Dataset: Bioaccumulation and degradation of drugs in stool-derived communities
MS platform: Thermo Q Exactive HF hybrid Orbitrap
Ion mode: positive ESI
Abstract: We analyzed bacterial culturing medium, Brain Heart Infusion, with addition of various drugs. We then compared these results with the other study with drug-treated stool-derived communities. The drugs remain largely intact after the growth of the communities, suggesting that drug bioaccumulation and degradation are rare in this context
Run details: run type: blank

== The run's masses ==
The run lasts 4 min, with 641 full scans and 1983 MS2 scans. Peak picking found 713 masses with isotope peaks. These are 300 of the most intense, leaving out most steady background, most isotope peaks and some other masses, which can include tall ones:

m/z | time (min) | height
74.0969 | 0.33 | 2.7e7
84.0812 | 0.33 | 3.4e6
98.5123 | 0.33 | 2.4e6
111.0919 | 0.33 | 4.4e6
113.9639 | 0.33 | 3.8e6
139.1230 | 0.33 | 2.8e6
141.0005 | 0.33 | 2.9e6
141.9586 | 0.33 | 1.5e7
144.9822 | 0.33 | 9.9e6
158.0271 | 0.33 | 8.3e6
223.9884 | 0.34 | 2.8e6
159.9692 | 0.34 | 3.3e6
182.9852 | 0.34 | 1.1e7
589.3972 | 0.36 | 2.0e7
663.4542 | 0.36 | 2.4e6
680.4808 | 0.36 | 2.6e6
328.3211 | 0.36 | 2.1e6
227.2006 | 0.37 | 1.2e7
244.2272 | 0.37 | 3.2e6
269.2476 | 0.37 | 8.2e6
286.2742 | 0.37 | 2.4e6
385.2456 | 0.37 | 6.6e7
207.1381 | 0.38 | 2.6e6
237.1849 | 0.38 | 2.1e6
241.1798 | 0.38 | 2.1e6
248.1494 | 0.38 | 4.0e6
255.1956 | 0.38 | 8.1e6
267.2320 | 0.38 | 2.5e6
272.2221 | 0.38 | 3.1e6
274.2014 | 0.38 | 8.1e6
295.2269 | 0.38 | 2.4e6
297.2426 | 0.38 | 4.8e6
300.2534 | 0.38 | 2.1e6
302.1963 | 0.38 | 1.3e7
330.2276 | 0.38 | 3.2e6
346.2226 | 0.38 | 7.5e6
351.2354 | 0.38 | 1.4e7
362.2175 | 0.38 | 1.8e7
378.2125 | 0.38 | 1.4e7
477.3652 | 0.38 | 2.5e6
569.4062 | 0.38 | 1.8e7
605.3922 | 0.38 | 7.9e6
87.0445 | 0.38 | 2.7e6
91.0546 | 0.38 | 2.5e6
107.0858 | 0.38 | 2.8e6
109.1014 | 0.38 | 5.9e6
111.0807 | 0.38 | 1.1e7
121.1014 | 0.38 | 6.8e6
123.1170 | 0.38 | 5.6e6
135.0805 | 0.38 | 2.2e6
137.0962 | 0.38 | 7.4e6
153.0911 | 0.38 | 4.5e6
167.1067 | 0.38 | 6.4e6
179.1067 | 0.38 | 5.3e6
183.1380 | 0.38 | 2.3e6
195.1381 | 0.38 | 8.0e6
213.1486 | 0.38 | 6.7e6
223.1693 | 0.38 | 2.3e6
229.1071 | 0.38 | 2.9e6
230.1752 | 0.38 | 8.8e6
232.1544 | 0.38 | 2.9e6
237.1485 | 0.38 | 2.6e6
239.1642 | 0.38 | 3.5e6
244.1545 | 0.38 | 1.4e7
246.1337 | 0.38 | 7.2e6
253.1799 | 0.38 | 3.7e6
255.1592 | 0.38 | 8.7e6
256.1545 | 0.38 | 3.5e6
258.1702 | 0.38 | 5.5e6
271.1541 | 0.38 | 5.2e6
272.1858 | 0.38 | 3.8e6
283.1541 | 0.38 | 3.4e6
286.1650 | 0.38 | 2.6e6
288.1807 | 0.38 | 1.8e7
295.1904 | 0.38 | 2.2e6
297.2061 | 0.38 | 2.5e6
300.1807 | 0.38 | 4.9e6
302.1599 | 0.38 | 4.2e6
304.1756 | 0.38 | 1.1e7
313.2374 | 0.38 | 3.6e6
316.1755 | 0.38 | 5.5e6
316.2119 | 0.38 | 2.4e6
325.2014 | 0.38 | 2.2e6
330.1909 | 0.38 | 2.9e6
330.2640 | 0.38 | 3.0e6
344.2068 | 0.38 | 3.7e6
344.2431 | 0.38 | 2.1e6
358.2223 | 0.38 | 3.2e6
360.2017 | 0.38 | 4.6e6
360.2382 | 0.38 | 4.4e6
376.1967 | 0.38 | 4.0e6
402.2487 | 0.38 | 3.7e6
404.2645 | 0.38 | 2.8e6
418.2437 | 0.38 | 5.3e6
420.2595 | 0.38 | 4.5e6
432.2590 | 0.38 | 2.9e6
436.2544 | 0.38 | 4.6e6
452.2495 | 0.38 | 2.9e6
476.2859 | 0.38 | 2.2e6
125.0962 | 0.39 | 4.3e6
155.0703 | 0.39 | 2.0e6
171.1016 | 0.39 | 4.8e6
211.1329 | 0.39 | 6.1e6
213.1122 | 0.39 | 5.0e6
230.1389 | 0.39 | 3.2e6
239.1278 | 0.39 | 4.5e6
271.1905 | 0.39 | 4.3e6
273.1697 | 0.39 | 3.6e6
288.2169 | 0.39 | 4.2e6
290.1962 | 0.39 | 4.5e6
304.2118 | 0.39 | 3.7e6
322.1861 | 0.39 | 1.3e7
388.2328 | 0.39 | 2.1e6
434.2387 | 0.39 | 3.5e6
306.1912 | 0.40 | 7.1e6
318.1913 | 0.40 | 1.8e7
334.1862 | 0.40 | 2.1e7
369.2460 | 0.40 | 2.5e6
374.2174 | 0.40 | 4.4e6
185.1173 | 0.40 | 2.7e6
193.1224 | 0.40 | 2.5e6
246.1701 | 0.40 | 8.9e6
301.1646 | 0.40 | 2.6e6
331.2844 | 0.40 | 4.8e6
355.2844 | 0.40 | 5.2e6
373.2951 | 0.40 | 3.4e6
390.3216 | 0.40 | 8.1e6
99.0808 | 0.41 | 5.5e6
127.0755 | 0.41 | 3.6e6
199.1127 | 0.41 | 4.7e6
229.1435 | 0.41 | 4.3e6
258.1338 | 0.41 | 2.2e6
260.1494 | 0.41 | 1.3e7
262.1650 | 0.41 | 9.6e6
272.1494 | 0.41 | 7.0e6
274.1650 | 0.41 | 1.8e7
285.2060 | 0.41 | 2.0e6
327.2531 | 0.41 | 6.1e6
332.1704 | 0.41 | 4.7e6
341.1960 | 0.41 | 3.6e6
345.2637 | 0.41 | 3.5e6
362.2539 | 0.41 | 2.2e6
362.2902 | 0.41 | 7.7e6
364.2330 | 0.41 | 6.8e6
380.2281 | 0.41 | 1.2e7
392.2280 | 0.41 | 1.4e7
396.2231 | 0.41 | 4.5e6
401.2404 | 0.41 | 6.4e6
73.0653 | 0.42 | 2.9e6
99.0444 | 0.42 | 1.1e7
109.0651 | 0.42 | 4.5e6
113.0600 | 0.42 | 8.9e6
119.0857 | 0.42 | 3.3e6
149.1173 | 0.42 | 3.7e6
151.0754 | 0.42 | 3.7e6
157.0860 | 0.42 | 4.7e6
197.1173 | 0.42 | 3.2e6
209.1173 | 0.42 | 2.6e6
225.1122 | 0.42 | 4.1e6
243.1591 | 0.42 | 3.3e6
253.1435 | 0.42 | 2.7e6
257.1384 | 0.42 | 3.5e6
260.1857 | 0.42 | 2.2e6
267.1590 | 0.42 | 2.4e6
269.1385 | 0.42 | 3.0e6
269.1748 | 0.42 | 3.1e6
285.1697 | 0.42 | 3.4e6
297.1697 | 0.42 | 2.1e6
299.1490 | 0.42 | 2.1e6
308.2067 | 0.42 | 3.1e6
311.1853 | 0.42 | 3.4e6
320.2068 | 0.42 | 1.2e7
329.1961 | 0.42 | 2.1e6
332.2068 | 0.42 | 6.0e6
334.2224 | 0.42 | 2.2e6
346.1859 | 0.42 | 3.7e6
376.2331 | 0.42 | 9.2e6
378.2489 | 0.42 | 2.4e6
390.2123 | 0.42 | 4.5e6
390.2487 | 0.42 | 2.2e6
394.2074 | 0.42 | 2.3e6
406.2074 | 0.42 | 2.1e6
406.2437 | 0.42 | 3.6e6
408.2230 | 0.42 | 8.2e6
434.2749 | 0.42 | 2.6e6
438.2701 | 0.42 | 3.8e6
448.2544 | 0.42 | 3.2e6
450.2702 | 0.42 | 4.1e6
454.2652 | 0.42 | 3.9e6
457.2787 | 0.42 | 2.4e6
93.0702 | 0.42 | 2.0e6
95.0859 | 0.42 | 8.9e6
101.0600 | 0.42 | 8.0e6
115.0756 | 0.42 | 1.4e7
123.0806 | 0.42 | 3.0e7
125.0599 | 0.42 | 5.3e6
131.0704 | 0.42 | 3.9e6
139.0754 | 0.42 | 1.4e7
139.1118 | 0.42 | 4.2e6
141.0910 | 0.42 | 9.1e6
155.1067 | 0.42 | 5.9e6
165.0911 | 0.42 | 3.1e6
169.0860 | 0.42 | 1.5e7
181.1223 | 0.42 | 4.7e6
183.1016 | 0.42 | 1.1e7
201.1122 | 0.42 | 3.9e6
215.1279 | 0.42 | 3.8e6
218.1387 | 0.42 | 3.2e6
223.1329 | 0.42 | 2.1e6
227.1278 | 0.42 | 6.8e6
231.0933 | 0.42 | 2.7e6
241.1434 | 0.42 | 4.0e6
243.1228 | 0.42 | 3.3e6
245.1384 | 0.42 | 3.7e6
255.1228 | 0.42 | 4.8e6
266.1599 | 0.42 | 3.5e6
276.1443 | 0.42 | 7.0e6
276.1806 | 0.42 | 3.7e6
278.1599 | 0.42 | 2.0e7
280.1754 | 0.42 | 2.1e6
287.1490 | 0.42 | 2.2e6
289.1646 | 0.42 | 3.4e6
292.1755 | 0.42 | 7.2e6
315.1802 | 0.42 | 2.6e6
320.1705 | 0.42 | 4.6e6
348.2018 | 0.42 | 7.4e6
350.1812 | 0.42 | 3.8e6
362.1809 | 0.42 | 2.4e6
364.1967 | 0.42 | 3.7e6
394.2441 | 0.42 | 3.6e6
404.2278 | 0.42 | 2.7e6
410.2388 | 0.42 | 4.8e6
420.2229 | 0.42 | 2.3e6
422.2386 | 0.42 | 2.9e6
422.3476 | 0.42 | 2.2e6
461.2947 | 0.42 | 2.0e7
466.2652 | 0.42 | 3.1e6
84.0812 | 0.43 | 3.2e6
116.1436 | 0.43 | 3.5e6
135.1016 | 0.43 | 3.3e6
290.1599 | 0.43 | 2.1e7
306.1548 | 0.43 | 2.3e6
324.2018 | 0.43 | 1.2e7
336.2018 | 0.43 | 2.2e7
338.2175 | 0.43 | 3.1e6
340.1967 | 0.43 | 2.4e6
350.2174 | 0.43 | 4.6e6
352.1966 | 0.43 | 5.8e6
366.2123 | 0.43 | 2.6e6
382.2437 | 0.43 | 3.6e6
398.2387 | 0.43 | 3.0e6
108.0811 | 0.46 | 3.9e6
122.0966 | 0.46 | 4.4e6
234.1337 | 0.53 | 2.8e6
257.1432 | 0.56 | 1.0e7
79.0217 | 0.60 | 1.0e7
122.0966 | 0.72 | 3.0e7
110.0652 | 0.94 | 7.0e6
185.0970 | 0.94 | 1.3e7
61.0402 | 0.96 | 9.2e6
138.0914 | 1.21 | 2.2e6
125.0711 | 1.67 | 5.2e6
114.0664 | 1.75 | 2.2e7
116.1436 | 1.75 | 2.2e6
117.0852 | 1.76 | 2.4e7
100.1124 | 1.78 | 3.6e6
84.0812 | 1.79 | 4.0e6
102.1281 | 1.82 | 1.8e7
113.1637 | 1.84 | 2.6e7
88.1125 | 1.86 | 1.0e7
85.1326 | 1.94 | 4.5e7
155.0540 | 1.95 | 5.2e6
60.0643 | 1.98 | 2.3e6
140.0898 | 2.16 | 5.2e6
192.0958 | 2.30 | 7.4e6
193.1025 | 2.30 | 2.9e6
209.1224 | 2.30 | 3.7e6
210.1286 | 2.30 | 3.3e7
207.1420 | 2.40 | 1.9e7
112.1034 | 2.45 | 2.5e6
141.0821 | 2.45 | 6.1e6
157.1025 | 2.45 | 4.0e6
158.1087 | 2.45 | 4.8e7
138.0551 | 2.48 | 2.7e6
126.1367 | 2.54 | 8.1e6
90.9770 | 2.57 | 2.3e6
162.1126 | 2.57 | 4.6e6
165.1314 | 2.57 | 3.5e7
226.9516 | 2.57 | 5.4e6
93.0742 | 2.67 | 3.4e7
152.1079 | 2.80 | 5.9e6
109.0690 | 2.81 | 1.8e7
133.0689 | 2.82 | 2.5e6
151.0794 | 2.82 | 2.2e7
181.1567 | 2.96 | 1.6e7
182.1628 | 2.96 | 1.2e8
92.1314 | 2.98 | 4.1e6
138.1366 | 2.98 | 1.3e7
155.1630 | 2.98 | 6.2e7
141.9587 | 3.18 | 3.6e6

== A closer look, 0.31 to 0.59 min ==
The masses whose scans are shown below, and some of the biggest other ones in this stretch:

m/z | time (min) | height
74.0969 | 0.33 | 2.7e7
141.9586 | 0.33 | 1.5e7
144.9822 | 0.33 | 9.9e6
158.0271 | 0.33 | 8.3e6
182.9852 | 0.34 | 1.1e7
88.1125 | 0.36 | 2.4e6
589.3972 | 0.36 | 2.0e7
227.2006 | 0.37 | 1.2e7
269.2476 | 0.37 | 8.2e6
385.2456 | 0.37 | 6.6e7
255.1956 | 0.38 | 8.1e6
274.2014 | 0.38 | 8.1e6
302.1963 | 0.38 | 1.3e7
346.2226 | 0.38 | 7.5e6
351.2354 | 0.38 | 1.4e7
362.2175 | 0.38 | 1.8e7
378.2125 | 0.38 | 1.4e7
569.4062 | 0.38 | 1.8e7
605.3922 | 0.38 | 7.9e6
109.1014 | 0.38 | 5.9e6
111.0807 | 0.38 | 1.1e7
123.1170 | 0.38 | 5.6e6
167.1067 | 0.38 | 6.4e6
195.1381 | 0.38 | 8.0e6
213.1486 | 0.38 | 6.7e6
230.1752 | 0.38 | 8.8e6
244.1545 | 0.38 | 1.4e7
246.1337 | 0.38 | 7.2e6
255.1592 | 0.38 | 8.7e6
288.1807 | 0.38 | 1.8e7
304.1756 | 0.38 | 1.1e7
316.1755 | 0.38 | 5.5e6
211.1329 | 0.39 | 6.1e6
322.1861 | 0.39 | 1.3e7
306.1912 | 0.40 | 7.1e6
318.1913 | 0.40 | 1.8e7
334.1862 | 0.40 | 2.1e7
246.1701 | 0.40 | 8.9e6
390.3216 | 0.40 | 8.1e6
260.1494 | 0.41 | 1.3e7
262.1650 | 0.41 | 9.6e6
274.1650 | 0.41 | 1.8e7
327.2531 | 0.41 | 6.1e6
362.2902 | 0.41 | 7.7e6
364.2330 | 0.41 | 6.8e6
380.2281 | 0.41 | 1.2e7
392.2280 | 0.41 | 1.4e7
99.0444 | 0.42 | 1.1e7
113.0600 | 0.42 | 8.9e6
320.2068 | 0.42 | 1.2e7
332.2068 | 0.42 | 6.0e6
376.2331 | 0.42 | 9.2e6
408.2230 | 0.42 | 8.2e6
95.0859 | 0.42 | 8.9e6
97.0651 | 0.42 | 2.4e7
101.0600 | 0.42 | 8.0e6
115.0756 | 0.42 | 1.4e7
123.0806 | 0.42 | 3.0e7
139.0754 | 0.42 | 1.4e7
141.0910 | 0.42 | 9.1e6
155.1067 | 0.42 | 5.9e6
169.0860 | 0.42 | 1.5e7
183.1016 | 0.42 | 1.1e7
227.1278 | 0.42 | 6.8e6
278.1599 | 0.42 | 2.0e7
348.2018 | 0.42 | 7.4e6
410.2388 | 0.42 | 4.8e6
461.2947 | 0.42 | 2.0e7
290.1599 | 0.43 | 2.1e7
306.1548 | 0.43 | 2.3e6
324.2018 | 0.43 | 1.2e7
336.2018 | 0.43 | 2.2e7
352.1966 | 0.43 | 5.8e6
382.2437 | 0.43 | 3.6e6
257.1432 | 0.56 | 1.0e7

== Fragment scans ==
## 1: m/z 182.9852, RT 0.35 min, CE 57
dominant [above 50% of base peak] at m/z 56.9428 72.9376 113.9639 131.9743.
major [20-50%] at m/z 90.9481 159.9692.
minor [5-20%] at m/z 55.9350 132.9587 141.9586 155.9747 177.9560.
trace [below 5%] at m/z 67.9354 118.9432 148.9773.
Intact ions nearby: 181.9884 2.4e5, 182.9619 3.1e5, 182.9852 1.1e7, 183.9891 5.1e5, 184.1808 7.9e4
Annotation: Likely inorganic or metal-containing ion. Confidence 0.80.

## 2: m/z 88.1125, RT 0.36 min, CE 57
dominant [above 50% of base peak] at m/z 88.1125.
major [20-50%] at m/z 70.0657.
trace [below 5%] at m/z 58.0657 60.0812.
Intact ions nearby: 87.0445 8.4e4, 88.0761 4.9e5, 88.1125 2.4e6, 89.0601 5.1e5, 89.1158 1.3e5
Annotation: Ion formula C5H14N+; adduct and structure open. May be an in-source fragment.

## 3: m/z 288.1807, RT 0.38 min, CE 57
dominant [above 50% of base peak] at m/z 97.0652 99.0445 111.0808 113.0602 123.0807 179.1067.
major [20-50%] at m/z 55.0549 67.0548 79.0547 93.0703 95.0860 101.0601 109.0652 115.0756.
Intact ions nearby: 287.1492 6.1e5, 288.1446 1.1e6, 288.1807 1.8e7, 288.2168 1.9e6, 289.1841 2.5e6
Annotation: Ion formula C14H26NO5+; adduct and structure open. Confidence 0.96.
Assigned peaks: m/z 55.0549 C4H7+; m/z 67.0548 C5H7+; m/z 79.0547 C6H7+; m/z 93.0703 C7H9+ loss of C7H17NO5; m/z 95.0860 C7H11+ loss of C7H15NO5; m/z 97.0652 C6H9O+ loss of C8H17NO4; m/z 99.0445 C5H7O2+ loss of C9H19NO3; m/z 101.0601 C5H9O2+ loss of C9H17NO3; m/z 109.0652 C7H9O+ loss of C7H17NO4; m/z 111.0808 C7H11O+ loss of C7H15NO4; m/z 113.0602 C6H9O2+ loss of C8H17NO3; m/z 115.0756 C6H11O2+ loss of C8H15NO3; m/z 123.0807 C8H11O+ loss of C6H15NO4; m/z 179.1067 C11H15O2+

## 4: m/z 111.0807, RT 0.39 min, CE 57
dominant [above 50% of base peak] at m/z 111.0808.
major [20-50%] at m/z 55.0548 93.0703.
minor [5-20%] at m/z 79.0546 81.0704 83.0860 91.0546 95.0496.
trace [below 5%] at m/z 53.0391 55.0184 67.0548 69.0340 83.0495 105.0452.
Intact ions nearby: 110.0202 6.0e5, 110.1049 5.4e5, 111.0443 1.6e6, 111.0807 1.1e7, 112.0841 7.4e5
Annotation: Comes out with scan 3, which has this ion among its fragments, so it may be a piece broken off in the ion source. Going by this scan only: Ion formula C7H11O+; adduct and structure open. Confidence 1.00.
Assigned peaks: m/z 53.0391 C4H5+ loss of C3H6O; m/z 55.0184 C3H3O+ loss of C4H8; m/z 55.0548 C4H7+ loss of C3H4O; m/z 67.0548 C5H7+ loss of C2H4O; m/z 69.0340 C4H5O+ loss of C3H6; m/z 79.0546 C6H7+ loss of CH4O; m/z 81.0704 C6H9+ loss of CH2O; m/z 83.0495 C5H7O+ loss of C2H4; m/z 83.0860 C6H11+ loss of CO; m/z 93.0703 C7H9+ loss of H2O; m/z 95.0496 C6H7O+ loss of CH4; m/z 111.0808 precursor

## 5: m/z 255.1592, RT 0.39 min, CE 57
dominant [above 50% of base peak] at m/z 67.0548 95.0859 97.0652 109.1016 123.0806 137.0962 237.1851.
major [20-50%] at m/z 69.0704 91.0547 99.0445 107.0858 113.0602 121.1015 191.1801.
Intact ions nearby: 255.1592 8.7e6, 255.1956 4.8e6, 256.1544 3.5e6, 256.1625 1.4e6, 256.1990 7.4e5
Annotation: Ion formula C14H23O4+; adduct and structure open. Confidence 0.97.
Assigned peaks: m/z 67.0548 C5H7+ loss of C9H16O4; m/z 69.0704 C5H9+ loss of C9H14O4; m/z 91.0547 C7H7+ loss of C7H16O4; m/z 95.0859 C7H11+ loss of C7H12O4; m/z 97.0652 C6H9O+ loss of C8H14O3; m/z 99.0445 C5H7O2+ loss of C9H16O2; m/z 107.0858 C8H11+ loss of C6H12O4; m/z 109.1016 C8H13+ loss of C6H10O4; m/z 113.0602 C6H9O2+ loss of C8H14O2; m/z 121.1015 C9H13+ loss of C5H10O4; m/z 123.0806 C8H11O+ loss of C6H12O3; m/z 137.0962 C9H13O+ loss of C5H10O3

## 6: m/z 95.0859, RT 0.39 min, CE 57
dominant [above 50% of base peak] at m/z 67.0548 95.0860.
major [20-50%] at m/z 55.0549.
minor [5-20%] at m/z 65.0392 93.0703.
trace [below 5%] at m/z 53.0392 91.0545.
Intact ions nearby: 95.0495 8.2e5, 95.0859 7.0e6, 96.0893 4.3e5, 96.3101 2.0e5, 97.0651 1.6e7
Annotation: Ion formula C7H11+; adduct and structure open. Confidence 1.00.
Assigned peaks: m/z 53.0392 C4H5+ loss of C3H6; m/z 55.0549 C4H7+ loss of C3H4; m/z 65.0392 C5H5+ loss of C2H6; m/z 67.0548 C5H7+ loss of C2H4; m/z 95.0860 precursor

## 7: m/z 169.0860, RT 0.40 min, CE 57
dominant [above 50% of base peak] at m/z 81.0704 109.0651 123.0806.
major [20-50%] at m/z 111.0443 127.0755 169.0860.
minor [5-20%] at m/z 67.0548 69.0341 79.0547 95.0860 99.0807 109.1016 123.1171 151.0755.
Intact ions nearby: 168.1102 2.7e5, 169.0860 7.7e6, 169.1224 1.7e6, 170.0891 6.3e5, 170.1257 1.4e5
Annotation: Ion formula C9H13O3+; adduct and structure open. Confidence 1.00.
Assigned peaks: m/z 67.0548 C5H7+ loss of C4H6O3; m/z 69.0341 C4H5O+ loss of C5H8O2; m/z 79.0547 C6H7+ loss of C3H6O3; m/z 81.0704 C6H9+ loss of C3H4O3; m/z 95.0860 C7H11+ loss of C2H2O3; m/z 99.0807 C6H11O+ loss of C3H2O2; m/z 109.0651 C7H9O+ loss of C2H4O2; m/z 111.0443 C6H7O2+ loss of C3H6O; m/z 123.0806 C8H11O+ loss of CH2O2; m/z 127.0755 C7H11O2+ loss of C2H2O; m/z 151.0755 C9H11O2+ loss of H2O; m/z 169.0860 precursor

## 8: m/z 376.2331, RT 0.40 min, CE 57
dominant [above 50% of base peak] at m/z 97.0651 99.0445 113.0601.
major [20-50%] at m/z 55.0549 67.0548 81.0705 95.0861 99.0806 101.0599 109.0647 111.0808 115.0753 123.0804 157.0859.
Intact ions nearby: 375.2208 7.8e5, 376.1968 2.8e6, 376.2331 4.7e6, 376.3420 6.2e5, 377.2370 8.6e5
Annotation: Ion formula C18H34NO7+; adduct and structure open. Confidence 0.98.
Assigned peaks: m/z 55.0549 C4H7+; m/z 67.0548 C5H7+; m/z 81.0705 C6H9+; m/z 95.0861 C7H11+; m/z 97.0651 C6H9O+; m/z 99.0445 C5H7O2+; m/z 99.0806 C6H11O+; m/z 101.0599 C5H9O2+; m/z 109.0647 C7H9O+; m/z 111.0808 C7H11O+; m/z 113.0601 C6H9O2+; m/z 115.0753 C6H11O2+; m/z 123.0804 C8H11O+; m/z 157.0859 C8H13O3+

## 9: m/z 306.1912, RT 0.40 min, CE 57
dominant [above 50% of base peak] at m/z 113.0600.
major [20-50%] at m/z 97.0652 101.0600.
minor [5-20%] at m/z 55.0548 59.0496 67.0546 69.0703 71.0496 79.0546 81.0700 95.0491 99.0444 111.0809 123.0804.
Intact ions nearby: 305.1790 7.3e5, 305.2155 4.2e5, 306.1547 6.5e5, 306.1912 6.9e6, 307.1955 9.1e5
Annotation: Ion formula C14H28NO6+; adduct and structure open. Confidence 0.99.
Assigned peaks: m/z 55.0548 C4H7+; m/z 59.0496 C3H7O+; m/z 67.0546 C5H7+; m/z 69.0703 C5H9+; m/z 71.0496 C4H7O+; m/z 79.0546 C6H7+; m/z 81.0700 C6H9+; m/z 95.0491 C6H7O+; m/z 97.0652 C6H9O+; m/z 99.0444 C5H7O2+; m/z 101.0600 C5H9O2+; m/z 111.0809 C7H11O+ loss of C7H17NO5; m/z 113.0600 C6H9O2+ loss of C8H19NO4; m/z 123.0804 C8H11O+

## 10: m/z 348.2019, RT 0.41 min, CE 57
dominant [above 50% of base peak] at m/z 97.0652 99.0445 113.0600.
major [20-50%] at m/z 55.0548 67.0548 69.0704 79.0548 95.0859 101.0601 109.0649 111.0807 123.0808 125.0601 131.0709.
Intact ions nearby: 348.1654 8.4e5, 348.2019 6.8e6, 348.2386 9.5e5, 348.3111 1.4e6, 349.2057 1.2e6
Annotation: Ion formula C16H30NO7+; adduct and structure open. Confidence 0.96.
Assigned peaks: m/z 55.0548 C4H7+; m/z 67.0548 C5H7+; m/z 69.0704 C5H9+; m/z 79.0548 C6H7+; m/z 95.0859 C7H11+; m/z 97.0652 C6H9O+; m/z 99.0445 C5H7O2+; m/z 101.0601 C5H9O2+; m/z 109.0649 C7H9O+; m/z 111.0807 C7H11O+; m/z 113.0600 C6H9O2+; m/z 123.0808 C8H11O+; m/z 125.0601 C7H9O2+; m/z 131.0709 C6H11O3+

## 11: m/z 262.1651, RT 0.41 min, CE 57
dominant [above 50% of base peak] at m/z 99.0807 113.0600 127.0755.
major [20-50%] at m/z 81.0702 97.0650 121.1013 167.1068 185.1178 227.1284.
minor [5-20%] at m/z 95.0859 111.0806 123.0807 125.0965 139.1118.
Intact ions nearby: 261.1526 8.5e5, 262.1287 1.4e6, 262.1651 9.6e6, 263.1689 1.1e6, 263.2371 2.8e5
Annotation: Ion formula C12H24NO5+; adduct and structure open. Confidence 0.99.
Assigned peaks: m/z 81.0702 C6H9+ loss of C6H15NO5; m/z 95.0859 C7H11+ loss of C5H13NO5; m/z 97.0650 C6H9O+ loss of C6H15NO4; m/z 99.0807 C6H11O+ loss of C6H13NO4; m/z 111.0806 C7H11O+ loss of C5H13NO4; m/z 113.0600 C6H9O2+ loss of C6H15NO3; m/z 121.1013 C9H13+; m/z 123.0807 C8H11O+; m/z 125.0965 C8H13O+ loss of C4H11NO4; m/z 127.0755 C7H11O2+ loss of C5H13NO3; m/z 139.1118 C9H15O+ loss of C3H9NO4; m/z 167.1068 C10H15O2+; m/z 185.1178 C10H17O3+ loss of C2H7NO2; m/z 227.1284 C12H19O4+ loss of H2O + NH3

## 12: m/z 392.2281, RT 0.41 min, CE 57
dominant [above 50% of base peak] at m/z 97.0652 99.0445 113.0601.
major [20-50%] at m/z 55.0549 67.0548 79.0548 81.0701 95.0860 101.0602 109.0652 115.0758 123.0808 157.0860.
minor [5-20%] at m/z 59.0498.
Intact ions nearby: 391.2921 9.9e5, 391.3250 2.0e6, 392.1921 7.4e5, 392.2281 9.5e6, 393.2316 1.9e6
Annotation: Ion C18H34NO8+, likely [M+NH4]+ of C18H30O8; structure open. Confidence 0.96.
Assigned peaks: m/z 55.0549 C4H7+; m/z 59.0498 C3H7O+; m/z 67.0548 C5H7+; m/z 79.0548 C6H7+; m/z 81.0701 C6H9+; m/z 95.0860 C7H11+; m/z 97.0652 C6H9O+; m/z 99.0445 C5H7O2+; m/z 101.0602 C5H9O2+; m/z 109.0652 C7H9O+; m/z 113.0601 C6H9O2+; m/z 115.0758 C6H11O2+; m/z 123.0808 C8H11O+; m/z 157.0860 C8H13O3+
Structure candidates for C18H30O8 [M+NH4]+, most likely first: CC(OCC1CO1)C(OCC1CO1)C(OCC1CO1)C(C)OCC1CO1, p=0.07; C(OCC(COCC1CO1)C(COCC1CO1)COCC1CO1)C1CO1, p=0.04; something else, p=0.89

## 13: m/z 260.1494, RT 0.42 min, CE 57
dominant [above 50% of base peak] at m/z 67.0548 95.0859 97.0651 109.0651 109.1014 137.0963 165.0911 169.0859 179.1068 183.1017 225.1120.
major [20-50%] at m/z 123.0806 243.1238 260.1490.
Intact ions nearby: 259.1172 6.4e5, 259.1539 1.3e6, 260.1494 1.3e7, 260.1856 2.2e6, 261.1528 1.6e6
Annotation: Ion C12H22NO5+, likely [M+NH4]+ of C12H18O5; structure open. Confidence 0.95.
Assigned peaks: m/z 67.0548 C5H7+ loss of C7H15NO5; m/z 95.0859 C7H11+ loss of C5H11NO5; m/z 97.0651 C6H9O+ loss of C6H13NO4; m/z 109.0651 C7H9O+ loss of C5H13NO4; m/z 109.1014 C8H13+ loss of C4H9NO5; m/z 123.0806 C8H11O+ loss of C4H11NO4; m/z 137.0963 C9H13O+ loss of C3H9NO4; m/z 165.0911 C10H13O2+; m/z 169.0859 C9H13O3+ loss of C3H9NO2; m/z 179.1068 C11H15O2+; m/z 183.1017 C10H15O3+ loss of C2H7NO2; m/z 225.1120 C12H17O4+ loss of H2O + NH3; m/z 243.1238 C12H19O5+ loss of NH3; m/z 260.1490 precursor

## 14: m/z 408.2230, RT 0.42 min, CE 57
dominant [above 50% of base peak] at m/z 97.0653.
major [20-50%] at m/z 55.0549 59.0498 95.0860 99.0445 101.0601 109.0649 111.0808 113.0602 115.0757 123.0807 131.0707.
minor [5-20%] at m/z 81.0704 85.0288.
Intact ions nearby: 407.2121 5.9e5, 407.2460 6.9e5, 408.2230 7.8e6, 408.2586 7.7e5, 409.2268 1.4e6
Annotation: Ion C18H34NO9+, likely [M+NH4]+ of C18H30O9; structure open. Confidence 0.98.
Assigned peaks: m/z 55.0549 C4H7+; m/z 59.0498 C3H7O+; m/z 81.0704 C6H9+; m/z 85.0288 C4H5O2+; m/z 95.0860 C7H11+; m/z 97.0653 C6H9O+; m/z 99.0445 C5H7O2+; m/z 101.0601 C5H9O2+; m/z 109.0649 C7H9O+; m/z 111.0808 C7H11O+; m/z 113.0602 C6H9O2+; m/z 115.0757 C6H11O2+; m/z 123.0807 C8H11O+; m/z 131.0707 C6H11O3+

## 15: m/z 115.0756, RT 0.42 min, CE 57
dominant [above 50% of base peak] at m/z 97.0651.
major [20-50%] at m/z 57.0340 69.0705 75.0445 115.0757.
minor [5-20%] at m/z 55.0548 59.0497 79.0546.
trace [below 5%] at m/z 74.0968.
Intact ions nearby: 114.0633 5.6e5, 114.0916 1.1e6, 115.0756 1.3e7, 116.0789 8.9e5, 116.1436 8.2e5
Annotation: Appears at about the same time as scan 12, which has this ion among its fragments, so it may be a piece broken off in the ion source. Going by this scan only: Ion formula C6H11O2+; adduct and structure open. Confidence 1.00.
Assigned peaks: m/z 55.0548 C4H7+ loss of C2H4O2; m/z 57.0340 C3H5O+ loss of C3H6O; m/z 59.0497 C3H7O+ loss of C3H4O; m/z 69.0705 C5H9+ loss of CH2O2; m/z 75.0445 C3H7O2+ loss of C3H4; m/z 79.0546 C6H7+ loss of 2 H2O; m/z 97.0651 C6H9O+ loss of H2O; m/z 115.0757 precursor

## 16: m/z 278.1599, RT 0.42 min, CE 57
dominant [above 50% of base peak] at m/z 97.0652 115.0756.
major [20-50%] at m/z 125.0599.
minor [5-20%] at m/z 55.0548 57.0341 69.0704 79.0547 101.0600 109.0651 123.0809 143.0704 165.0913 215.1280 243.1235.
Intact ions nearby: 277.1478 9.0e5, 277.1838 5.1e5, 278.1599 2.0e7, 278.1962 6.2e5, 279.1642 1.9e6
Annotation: Ion formula C12H24NO6+; adduct and structure open. Confidence 0.99.
Assigned peaks: m/z 55.0548 C4H7+; m/z 57.0341 C3H5O+; m/z 69.0704 C5H9+; m/z 79.0547 C6H7+; m/z 97.0652 C6H9O+ loss of C6H15NO5; m/z 101.0600 C5H9O2+ loss of C7H15NO4; m/z 109.0651 C7H9O+; m/z 115.0756 C6H11O2+ loss of C6H13NO4; m/z 123.0809 C8H11O+; m/z 125.0599 C7H9O2+; m/z 143.0704 C7H11O3+ loss of C5H13NO3; m/z 165.0913 C10H13O2+; m/z 215.1280 C11H19O4+ loss of CH5NO2; m/z 243.1235 C12H19O5+ loss of H2O + NH3

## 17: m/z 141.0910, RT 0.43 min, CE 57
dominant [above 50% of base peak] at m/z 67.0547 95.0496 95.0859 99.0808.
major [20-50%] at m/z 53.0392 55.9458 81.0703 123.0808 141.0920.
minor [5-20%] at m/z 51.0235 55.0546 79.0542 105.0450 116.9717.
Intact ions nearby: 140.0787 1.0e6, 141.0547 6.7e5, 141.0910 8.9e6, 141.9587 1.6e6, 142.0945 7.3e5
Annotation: Ion formula C8H13O2+; adduct and structure open. Confidence 1.00.
Assigned peaks: m/z 51.0235 C4H3+ loss of C4H10O2; m/z 53.0392 C4H5+ loss of C4H8O2; m/z 55.0546 C4H7+ loss of C4H6O2; m/z 67.0547 C5H7+ loss of C3H6O2; m/z 79.0542 C6H7+ loss of C2H6O2; m/z 81.0703 C6H9+ loss of C2H4O2; m/z 95.0496 C6H7O+ loss of C2H6O; m/z 95.0859 C7H11+ loss of CH2O2; m/z 99.0808 C6H11O+ loss of C2H2O; m/z 123.0808 C8H11O+ loss of H2O; m/z 141.0920 precursor

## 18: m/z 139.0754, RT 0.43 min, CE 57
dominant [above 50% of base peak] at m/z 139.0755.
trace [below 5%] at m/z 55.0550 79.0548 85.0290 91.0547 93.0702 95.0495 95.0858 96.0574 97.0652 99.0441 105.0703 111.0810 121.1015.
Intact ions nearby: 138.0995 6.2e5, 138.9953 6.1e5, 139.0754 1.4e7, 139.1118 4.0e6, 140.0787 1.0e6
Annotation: Ion C8H11O2+, likely [M+H]+ of C8H10O2; structure open. Confidence 0.94.
Assigned peaks: m/z 55.0550 C4H7+ loss of C4H4O2; m/z 79.0548 C6H7+ loss of C2H4O2; m/z 85.0290 C4H5O2+ loss of C4H6; m/z 91.0547 C7H7+ loss of CH4O2; m/z 93.0702 C7H9+ loss of CH2O2; m/z 95.0495 C6H7O+ loss of C2H4O; m/z 95.0858 C7H11+ loss of CO2; m/z 97.0652 C6H9O+ loss of C2H2O; m/z 99.0441 C5H7O2+ loss of C3H4; m/z 111.0810 C7H11O+ loss of CO; m/z 139.0755 precursor
Structure candidates for C8H10O2 [M+H]+, most likely first: 2,3,6-trimethylpyran-4-one, Cc1cc(=O)c(C)c(C)o1, p=0.13; 2,3,5-trimethylpyran-4-one, Cc1occ(C)c(=O)c1C, p=0.04; something else, p=0.83

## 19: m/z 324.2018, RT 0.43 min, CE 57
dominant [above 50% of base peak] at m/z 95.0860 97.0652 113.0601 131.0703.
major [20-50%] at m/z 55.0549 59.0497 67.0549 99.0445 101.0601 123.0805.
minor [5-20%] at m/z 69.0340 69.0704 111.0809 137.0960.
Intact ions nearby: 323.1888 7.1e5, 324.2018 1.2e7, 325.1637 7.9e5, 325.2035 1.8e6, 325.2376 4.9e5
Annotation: Ion C14H30NO7+, likely [M+NH4]+ of C14H26O7; structure open. Confidence 0.89.
Assigned peaks: m/z 55.0549 C4H7+; m/z 59.0497 C3H7O+; m/z 67.0549 C5H7+; m/z 69.0340 C4H5O+; m/z 69.0704 C5H9+; m/z 95.0860 C7H11+; m/z 97.0652 C6H9O+; m/z 99.0445 C5H7O2+; m/z 101.0601 C5H9O2+; m/z 111.0809 C7H11O+; m/z 113.0601 C6H9O2+; m/z 123.0805 C8H11O+; m/z 131.0703 C6H11O3+ loss of C8H19NO4; m/z 137.0960 C9H13O+

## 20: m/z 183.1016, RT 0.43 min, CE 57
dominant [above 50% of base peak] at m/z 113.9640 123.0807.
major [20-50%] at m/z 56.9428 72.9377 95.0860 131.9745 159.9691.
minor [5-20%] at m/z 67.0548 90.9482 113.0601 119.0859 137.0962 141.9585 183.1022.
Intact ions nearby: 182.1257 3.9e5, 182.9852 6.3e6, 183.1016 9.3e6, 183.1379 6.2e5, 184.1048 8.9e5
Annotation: Comes out with scan 13, whose fragments include this mass, so it may be a piece broken off in the ion source. Without that clue: Ion C10H15O3+, likely [M+H]+ of C10H14O3; structure open. Much of the strong signal is not assigned to this ion.

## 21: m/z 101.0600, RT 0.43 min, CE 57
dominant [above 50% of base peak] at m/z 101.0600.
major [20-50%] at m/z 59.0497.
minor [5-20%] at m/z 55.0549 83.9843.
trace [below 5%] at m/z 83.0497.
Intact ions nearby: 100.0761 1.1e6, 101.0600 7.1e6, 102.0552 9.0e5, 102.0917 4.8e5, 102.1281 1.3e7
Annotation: Appears at about the same time as scan 12, which has this ion among its fragments, so it may be a piece broken off in the ion source. Going by this scan only: Ion formula C5H9O2+; adduct and structure open. Confidence 1.00.
Assigned peaks: m/z 55.0549 C4H7+ loss of CH2O2; m/z 59.0497 C3H7O+ loss of C2H2O; m/z 83.0497 C5H7O+ loss of H2O; m/z 101.0600 precursor

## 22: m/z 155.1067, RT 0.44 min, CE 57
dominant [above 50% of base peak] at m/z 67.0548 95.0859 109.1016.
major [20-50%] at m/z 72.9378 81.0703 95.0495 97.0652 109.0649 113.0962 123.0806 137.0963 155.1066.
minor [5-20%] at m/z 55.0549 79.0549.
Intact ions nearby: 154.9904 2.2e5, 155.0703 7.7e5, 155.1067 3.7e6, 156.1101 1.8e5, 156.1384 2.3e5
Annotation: Ion formula C9H15O2+; adduct and structure open. Confidence 1.00.
Assigned peaks: m/z 55.0549 C4H7+ loss of C5H8O2; m/z 67.0548 C5H7+ loss of C4H8O2; m/z 79.0549 C6H7+ loss of C3H8O2; m/z 81.0703 C6H9+ loss of C3H6O2; m/z 95.0495 C6H7O+ loss of C3H8O; m/z 95.0859 C7H11+ loss of C2H4O2; m/z 97.0652 C6H9O+ loss of C3H6O; m/z 109.0649 C7H9O+ loss of C2H6O; m/z 109.1016 C8H13+ loss of CH2O2; m/z 113.0962 C7H13O+ loss of C2H2O; m/z 123.0806 C8H11O+ loss of CH4O; m/z 137.0963 C9H13O+ loss of H2O; m/z 155.1066 precursor

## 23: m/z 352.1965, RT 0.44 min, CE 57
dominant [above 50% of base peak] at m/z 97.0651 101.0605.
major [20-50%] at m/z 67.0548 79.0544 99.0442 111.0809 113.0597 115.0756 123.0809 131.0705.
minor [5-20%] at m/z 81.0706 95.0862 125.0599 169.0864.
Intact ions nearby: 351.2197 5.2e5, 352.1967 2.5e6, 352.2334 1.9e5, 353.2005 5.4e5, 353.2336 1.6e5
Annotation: Ion C15H30NO8+, likely [M+NH4]+ of C15H26O8; structure open. Confidence 0.88.
Assigned peaks: m/z 67.0548 C5H7+; m/z 79.0544 C6H7+; m/z 81.0706 C6H9+; m/z 95.0862 C7H11+; m/z 97.0651 C6H9O+; m/z 99.0442 C5H7O2+; m/z 101.0605 C5H9O2+; m/z 111.0809 C7H11O+; m/z 113.0597 C6H9O2+; m/z 115.0756 C6H11O2+; m/z 123.0809 C8H11O+; m/z 125.0599 C7H9O2+; m/z 131.0705 C6H11O3+; m/z 169.0864 C9H13O3+

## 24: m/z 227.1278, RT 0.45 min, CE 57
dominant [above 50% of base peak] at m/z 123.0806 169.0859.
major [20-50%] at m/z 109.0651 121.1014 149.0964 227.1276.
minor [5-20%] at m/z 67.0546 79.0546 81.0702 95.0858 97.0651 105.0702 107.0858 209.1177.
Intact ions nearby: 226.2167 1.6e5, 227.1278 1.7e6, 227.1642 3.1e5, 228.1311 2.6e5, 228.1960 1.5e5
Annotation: Comes out with scan 11, and the two masses fit one molecule, C12H20O5, as [M+NH4]+ there and [M+H-H2O]+ here. That would make the ion C12H19O4+.
Assigned peaks: m/z 67.0546 C5H7+ loss of C7H12O4; m/z 79.0546 C6H7+ loss of C6H12O4; m/z 81.0702 C6H9+ loss of C6H10O4; m/z 95.0858 C7H11+ loss of C5H8O4; m/z 97.0651 C6H9O+ loss of C6H10O3; m/z 105.0702 C8H9+ loss of C4H10O4; m/z 107.0858 C8H11+ loss of C4H8O4; m/z 109.0651 C7H9O+ loss of C5H10O3; m/z 121.1014 C9H13+ loss of C3H6O4; m/z 123.0806 C8H11O+ loss of C4H8O3; m/z 149.0964 C10H13O+ loss of C2H6O3; m/z 169.0859 C9H13O3+ loss of C3H6O; m/z 209.1177 C12H17O3+ loss of H2O; m/z 227.1276 precursor

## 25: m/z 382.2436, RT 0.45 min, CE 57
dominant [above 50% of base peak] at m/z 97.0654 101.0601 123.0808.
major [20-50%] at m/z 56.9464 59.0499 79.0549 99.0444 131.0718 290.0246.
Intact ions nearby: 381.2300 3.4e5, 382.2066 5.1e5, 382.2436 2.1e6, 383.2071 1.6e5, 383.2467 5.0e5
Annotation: Ion formula C17H36NO8+; adduct and structure open. Another ion of the same compound would help confirm this. Confidence 0.90.
Assigned peaks: m/z 59.0499 C3H7O+; m/z 79.0549 C6H7+; m/z 97.0654 C6H9O+; m/z 99.0444 C5H7O2+; m/z 101.0601 C5H9O2+; m/z 123.0808 C8H11O+

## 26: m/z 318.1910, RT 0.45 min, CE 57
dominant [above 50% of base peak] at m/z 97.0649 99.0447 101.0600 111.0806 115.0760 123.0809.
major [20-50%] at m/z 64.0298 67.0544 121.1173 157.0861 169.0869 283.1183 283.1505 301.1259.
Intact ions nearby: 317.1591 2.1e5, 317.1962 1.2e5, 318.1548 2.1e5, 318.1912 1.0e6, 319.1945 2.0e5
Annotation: Ion C15H28NO6+, likely [M+NH4]+ of C15H24O6; structure open. A better scan would help confirm this. Confidence 0.80.
Assigned peaks: m/z 67.0544 C5H7+; m/z 97.0649 C6H9O+; m/z 99.0447 C5H7O2+; m/z 101.0600 C5H9O2+; m/z 111.0806 C7H11O+; m/z 115.0760 C6H11O2+; m/z 123.0809 C8H11O+ loss of C7H17NO5; m/z 157.0861 C8H13O3+ loss of C7H15NO3; m/z 169.0869 C9H13O3+ loss of C6H15NO3

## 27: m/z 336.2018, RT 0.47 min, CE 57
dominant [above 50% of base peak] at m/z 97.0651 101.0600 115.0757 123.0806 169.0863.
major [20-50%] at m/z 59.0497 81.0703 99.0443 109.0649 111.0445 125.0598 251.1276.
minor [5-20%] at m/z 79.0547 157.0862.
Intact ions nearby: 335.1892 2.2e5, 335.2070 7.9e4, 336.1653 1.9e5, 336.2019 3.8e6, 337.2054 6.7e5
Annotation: Ion formula C15H30NO7+; adduct and structure open. Confidence 0.98.
Assigned peaks: m/z 59.0497 C3H7O+; m/z 79.0547 C6H7+; m/z 81.0703 C6H9+; m/z 97.0651 C6H9O+; m/z 99.0443 C5H7O2+; m/z 101.0600 C5H9O2+; m/z 109.0649 C7H9O+; m/z 111.0445 C6H7O2+; m/z 115.0757 C6H11O2+; m/z 123.0806 C8H11O+; m/z 125.0598 C7H9O2+; m/z 157.0862 C8H13O3+ loss of C7H17NO4; m/z 169.0863 C9H13O3+; m/z 251.1276 C14H19O4+

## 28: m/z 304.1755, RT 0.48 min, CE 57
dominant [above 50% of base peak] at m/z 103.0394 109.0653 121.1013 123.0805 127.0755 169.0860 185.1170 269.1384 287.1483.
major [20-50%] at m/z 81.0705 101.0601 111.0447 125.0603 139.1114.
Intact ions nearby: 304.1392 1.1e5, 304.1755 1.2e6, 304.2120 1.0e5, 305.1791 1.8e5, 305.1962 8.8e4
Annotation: Ion C14H26NO6+, likely [M+NH4]+ of C14H22O6; structure open. Confidence 0.97.
Assigned peaks: m/z 81.0705 C6H9+; m/z 101.0601 C5H9O2+; m/z 103.0394 C4H7O3+; m/z 109.0653 C7H9O+ loss of C7H17NO5; m/z 111.0447 C6H7O2+ loss of C8H19NO4; m/z 121.1013 C9H13+ loss of C5H13NO6; m/z 123.0805 C8H11O+ loss of C6H15NO5; m/z 125.0603 C7H9O2+ loss of C7H17NO4; m/z 127.0755 C7H11O2+ loss of C7H15NO4; m/z 139.1114 C9H15O+ loss of C5H11NO5; m/z 169.0860 C9H13O3+ loss of C5H13NO3; m/z 185.1170 C10H17O3+ loss of C4H9NO3; m/z 269.1384 C14H21O5+ loss of H2O + NH3

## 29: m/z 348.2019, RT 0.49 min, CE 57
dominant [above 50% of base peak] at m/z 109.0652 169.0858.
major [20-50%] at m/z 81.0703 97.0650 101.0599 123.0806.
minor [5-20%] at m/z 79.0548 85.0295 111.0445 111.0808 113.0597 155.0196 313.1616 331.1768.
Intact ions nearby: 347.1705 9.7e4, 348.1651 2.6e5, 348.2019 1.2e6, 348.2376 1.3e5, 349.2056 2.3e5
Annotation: Ion C16H30NO7+, likely [M+NH4]+ of C16H26O7; structure open. Confidence 0.83.
Assigned peaks: m/z 79.0548 C6H7+; m/z 81.0703 C6H9+; m/z 85.0295 C4H5O2+; m/z 97.0650 C6H9O+; m/z 101.0599 C5H9O2+; m/z 109.0652 C7H9O+; m/z 111.0445 C6H7O2+; m/z 111.0808 C7H11O+; m/z 113.0597 C6H9O2+; m/z 123.0806 C8H11O+; m/z 169.0858 C9H13O3+ loss of C7H17NO4; m/z 331.1768 C16H27O7+ loss of NH3

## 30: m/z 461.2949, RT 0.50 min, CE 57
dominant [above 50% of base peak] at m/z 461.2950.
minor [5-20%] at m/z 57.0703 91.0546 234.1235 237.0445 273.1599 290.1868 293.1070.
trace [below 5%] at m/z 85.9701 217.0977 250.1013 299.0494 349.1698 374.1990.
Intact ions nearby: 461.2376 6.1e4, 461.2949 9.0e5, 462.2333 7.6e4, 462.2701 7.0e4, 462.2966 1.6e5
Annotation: Ion C25H41N4O2S+, likely [M+H]+ of C25H40N4O2S; structure open. Confidence 0.74.
Assigned peaks: m/z 57.0703 C4H9+; m/z 85.9701 C2NOS+; m/z 91.0546 C7H7+; m/z 217.0977 C12H13N2O2+; m/z 234.1235 C12H16N3O2+; m/z 250.1013 C12H16N3OS+; m/z 273.1599 C16H21N2O2+ loss of C9H20N2S; m/z 290.1868 C16H24N3O2+ loss of C9H17NS; m/z 293.1070 C13H17N4O2S+ loss of C12H24; m/z 349.1698 C17H25N4O2S+ loss of C8H16; m/z 461.2950 precursor

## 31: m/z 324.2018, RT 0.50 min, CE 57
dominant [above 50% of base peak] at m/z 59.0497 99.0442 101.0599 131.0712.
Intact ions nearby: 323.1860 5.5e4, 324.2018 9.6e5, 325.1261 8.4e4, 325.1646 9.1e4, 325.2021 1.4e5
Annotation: [M+NH4]+ of C14H26O7, probably C(COCCOCC1CO1)OCCOCCOCC1CO1. Confidence 0.70.
Assigned peaks: m/z 59.0497 C3H7O+; m/z 99.0442 C5H7O2+; m/z 101.0599 C5H9O2+; m/z 131.0712 C6H11O3+ loss of C8H19NO4
Structure candidates for C14H26O7 [M+NH4]+, most likely first: C(COCCOCC1CO1)OCCOCCOCC1CO1, p=0.70; something else, p=0.30

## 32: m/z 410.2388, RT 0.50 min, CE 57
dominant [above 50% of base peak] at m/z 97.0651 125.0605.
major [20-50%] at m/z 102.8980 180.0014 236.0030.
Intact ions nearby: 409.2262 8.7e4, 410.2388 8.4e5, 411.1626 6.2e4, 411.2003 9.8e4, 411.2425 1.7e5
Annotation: Ion formula C18H36NO9+; adduct and structure open. Another ion of the same compound would help confirm this. Confidence 0.95.
Assigned peaks: m/z 97.0651 C6H9O+; m/z 125.0605 C7H9O2+

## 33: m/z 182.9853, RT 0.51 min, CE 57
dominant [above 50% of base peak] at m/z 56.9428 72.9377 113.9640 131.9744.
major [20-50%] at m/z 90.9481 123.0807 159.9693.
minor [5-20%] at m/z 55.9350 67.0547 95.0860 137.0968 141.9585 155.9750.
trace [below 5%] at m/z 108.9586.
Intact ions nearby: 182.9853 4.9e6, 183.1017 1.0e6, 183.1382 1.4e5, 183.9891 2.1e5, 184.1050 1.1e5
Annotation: Likely inorganic or metal-containing ion. A better scan would help confirm this. Confidence 0.78.

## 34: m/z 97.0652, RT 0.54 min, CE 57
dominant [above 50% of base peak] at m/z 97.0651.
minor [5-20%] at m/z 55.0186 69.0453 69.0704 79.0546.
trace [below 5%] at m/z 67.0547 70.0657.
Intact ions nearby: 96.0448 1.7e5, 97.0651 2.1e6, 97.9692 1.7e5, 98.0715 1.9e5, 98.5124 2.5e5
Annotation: Comes out with scan 12, whose fragments include this mass, so it may be a piece broken off in the ion source. From this scan alone: Precursor loses H2O to 79.0546, CO to 69.0704, CH2O to 67.0547, C3H6 to 55.0186. Low-mass fragments fit 79.0546 C6H7+, 69.0704 C5H9+, 69.0453 C3H5N2+, 67.0547 C5H7+.

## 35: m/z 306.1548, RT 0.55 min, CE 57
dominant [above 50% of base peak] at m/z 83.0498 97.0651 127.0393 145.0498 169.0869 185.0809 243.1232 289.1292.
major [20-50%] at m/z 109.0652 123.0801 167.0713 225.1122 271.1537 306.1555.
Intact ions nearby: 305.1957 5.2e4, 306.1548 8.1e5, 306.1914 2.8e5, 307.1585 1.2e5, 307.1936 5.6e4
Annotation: Ion C13H24NO7+, likely [M+NH4]+ of C13H20O7; structure open. Confidence 0.89.
Assigned peaks: m/z 83.0498 C5H7O+; m/z 97.0651 C6H9O+; m/z 109.0652 C7H9O+ loss of C6H15NO6; m/z 123.0801 C8H11O+ loss of C5H13NO6; m/z 127.0393 C6H7O3+ loss of C7H17NO4; m/z 145.0498 C6H9O4+ loss of C7H15NO3; m/z 167.0713 C9H11O3+; m/z 169.0869 C9H13O3+ loss of C4H11NO4; m/z 185.0809 C9H13O4+ loss of C4H11NO3; m/z 225.1122 C12H17O4+; m/z 243.1232 C12H19O5+ loss of CH5NO2; m/z 289.1292 C13H21O7+ loss of NH3; m/z 306.1555 precursor

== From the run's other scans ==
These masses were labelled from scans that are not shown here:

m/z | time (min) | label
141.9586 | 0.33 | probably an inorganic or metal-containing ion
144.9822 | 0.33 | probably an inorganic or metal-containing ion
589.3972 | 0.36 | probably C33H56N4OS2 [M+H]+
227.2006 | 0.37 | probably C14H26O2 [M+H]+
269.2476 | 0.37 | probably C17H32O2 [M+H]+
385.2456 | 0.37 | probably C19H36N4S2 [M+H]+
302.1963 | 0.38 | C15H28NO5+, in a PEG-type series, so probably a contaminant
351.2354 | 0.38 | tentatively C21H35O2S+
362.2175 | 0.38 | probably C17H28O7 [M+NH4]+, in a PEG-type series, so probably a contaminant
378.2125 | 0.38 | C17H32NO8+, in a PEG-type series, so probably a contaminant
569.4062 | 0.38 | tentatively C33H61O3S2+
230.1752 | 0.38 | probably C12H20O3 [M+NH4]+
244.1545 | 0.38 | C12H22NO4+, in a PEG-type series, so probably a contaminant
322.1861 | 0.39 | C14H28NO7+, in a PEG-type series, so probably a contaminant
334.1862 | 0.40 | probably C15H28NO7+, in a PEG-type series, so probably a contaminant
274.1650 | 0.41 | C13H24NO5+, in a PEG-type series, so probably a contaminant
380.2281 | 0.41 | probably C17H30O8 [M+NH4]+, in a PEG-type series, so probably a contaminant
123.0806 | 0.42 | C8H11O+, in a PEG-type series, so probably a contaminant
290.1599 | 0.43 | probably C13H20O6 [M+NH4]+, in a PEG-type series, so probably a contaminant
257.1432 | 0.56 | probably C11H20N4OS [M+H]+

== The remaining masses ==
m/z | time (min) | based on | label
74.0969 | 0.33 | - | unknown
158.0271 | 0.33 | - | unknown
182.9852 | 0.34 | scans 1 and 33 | probably an inorganic or metal-containing ion
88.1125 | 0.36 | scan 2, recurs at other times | probably C5H14N+ (perhaps background, or a peak's tail)
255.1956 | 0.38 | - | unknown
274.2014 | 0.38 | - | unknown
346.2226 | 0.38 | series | likely a PEG-type polymer or detergent, one of a series with steps of C2H4O
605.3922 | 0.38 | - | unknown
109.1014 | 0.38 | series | likely a PEG-type polymer or detergent, one of a series with steps of C2H4O
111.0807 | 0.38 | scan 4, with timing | C7H11O+, probably an in-source fragment of the molecule that gives 318.1913 (C15H24O6), in a PEG-type series, so probably a contaminant
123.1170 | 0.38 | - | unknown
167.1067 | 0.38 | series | likely a PEG-type polymer or detergent, one of a series with steps of C2H4O
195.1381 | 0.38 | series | likely a PEG-type polymer or detergent, one of a series with steps of C2H4O
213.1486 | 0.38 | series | likely a PEG-type polymer or detergent, one of a series with steps of C2H4O
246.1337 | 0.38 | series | likely a PEG-type polymer or detergent, one of a series with steps of C2H4O
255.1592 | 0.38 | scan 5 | C14H23O4+, in a PEG-type series, so probably a contaminant
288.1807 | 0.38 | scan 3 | C14H26NO5+, in a PEG-type series, so probably a contaminant
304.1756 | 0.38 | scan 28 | probably C14H22O6 [M+NH4]+, in a PEG-type series, so probably a contaminant
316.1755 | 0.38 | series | likely a PEG-type polymer or detergent, one of a series with steps of C2H4O
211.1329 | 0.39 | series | likely a PEG-type polymer or detergent, one of a series with steps of C2H4O
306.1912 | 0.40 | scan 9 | C14H28NO6+, in a PEG-type series, so probably a contaminant
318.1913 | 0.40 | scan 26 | probably C15H24O6 [M+NH4]+, in a PEG-type series, so probably a contaminant
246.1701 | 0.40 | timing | probably [2M+NH4]+ of the molecule that gives 115.0756 (C6H10O2), in a PEG-type series, so probably a contaminant
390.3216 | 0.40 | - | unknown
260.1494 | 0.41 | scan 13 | probably C12H18O5 [M+NH4]+, in a PEG-type series, so probably a contaminant
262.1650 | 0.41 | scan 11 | C12H24NO5+, in a PEG-type series, so probably a contaminant
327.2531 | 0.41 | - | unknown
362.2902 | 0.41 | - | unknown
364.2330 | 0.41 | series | likely a PEG-type polymer or detergent, one of a series with steps of C2H4O
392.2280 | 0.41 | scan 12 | probably C18H30O8 [M+NH4]+, in a PEG-type series, so probably a contaminant
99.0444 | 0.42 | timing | probably an in-source fragment of the molecule that gives 324.2018 (likely C(COCCOCC1CO1)OCCOCCOCC1CO1), usually a lab contaminant
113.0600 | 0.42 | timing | probably an in-source fragment of the molecule that gives 324.2018 (likely C(COCCOCC1CO1)OCCOCCOCC1CO1), usually a lab contaminant
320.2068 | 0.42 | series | likely a PEG-type polymer or detergent, one of a series with steps of C2H4O
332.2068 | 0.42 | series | likely a PEG-type polymer or detergent, one of a series with steps of C2H4O
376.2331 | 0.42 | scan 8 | C18H34NO7+, in a PEG-type series, so probably a contaminant
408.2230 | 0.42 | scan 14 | probably C18H30O9 [M+NH4]+, in a PEG-type series, so probably a contaminant
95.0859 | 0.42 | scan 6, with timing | C7H11+, probably an in-source fragment of the molecule that gives 324.2018 (likely C(COCCOCC1CO1)OCCOCCOCC1CO1), usually a lab contaminant
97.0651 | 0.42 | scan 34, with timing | probably an in-source fragment of the molecule that gives 324.2018 (likely C(COCCOCC1CO1)OCCOCCOCC1CO1), usually a lab contaminant
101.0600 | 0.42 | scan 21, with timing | C5H9O2+, probably an in-source fragment of the molecule that gives 324.2018 (likely C(COCCOCC1CO1)OCCOCCOCC1CO1), usually a lab contaminant
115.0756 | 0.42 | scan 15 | C6H11O2+, which with 246.1701 fits [M+H]+ of C6H10O2, in a PEG-type series, so probably a contaminant
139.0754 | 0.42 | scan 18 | probably C8H10O2 [M+H]+, in a PEG-type series, so probably a contaminant
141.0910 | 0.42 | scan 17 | C8H13O2+, in a PEG-type series, so probably a contaminant
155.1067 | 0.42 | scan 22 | C9H15O2+, in a PEG-type series, so probably a contaminant
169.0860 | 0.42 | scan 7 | C9H13O3+, in a PEG-type series, so probably a contaminant
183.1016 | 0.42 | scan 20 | probably C10H14O3 [M+H]+ (the spectrum may be mixed), in a PEG-type series, so probably a contaminant
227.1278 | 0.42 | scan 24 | C12H19O4+, in a PEG-type series, so probably a contaminant
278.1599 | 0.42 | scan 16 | C12H24NO6+, in a PEG-type series, so probably a contaminant
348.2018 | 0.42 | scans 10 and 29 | probably C16H26O7 [M+NH4]+, in a PEG-type series, so probably a contaminant
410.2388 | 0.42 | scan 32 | probably C18H36NO9+, in a PEG-type series, so probably a contaminant
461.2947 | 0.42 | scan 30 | probably C25H40N4O2S [M+H]+
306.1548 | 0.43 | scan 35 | probably C13H20O7 [M+NH4]+, in a PEG-type series, so probably a contaminant
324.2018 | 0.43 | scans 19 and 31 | likely C(COCCOCC1CO1)OCCOCCOCC1CO1, C14H26O7 [M+NH4]+, usually a lab contaminant
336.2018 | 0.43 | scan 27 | C15H30NO7+, in a PEG-type series, so probably a contaminant
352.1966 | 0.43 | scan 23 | probably C15H26O8 [M+NH4]+, in a PEG-type series, so probably a contaminant
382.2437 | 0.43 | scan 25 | probably C17H36NO8+

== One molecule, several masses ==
- At 0.40 min, 2 masses probably come from one molecule, C15H24O6, in a PEG-type series, so probably a contaminant: 318.1913 [M+NH4]+ and 111.0807 fragment.
- At 0.42 min, 2 masses probably come from one molecule, C6H10O2, in a PEG-type series, so probably a contaminant: 115.0756 [M+H]+ and 246.1701 [2M+NH4]+.
- At 0.43 min, 6 masses probably come from one molecule, likely C(COCCOCC1CO1)OCCOCCOCC1CO1 (C14H26O7), usually a lab contaminant: 324.2018 [M+NH4]+, 95.0859 fragment, 97.0651 fragment, 99.0444 fragment, 101.0600 fragment and 113.0600 fragment.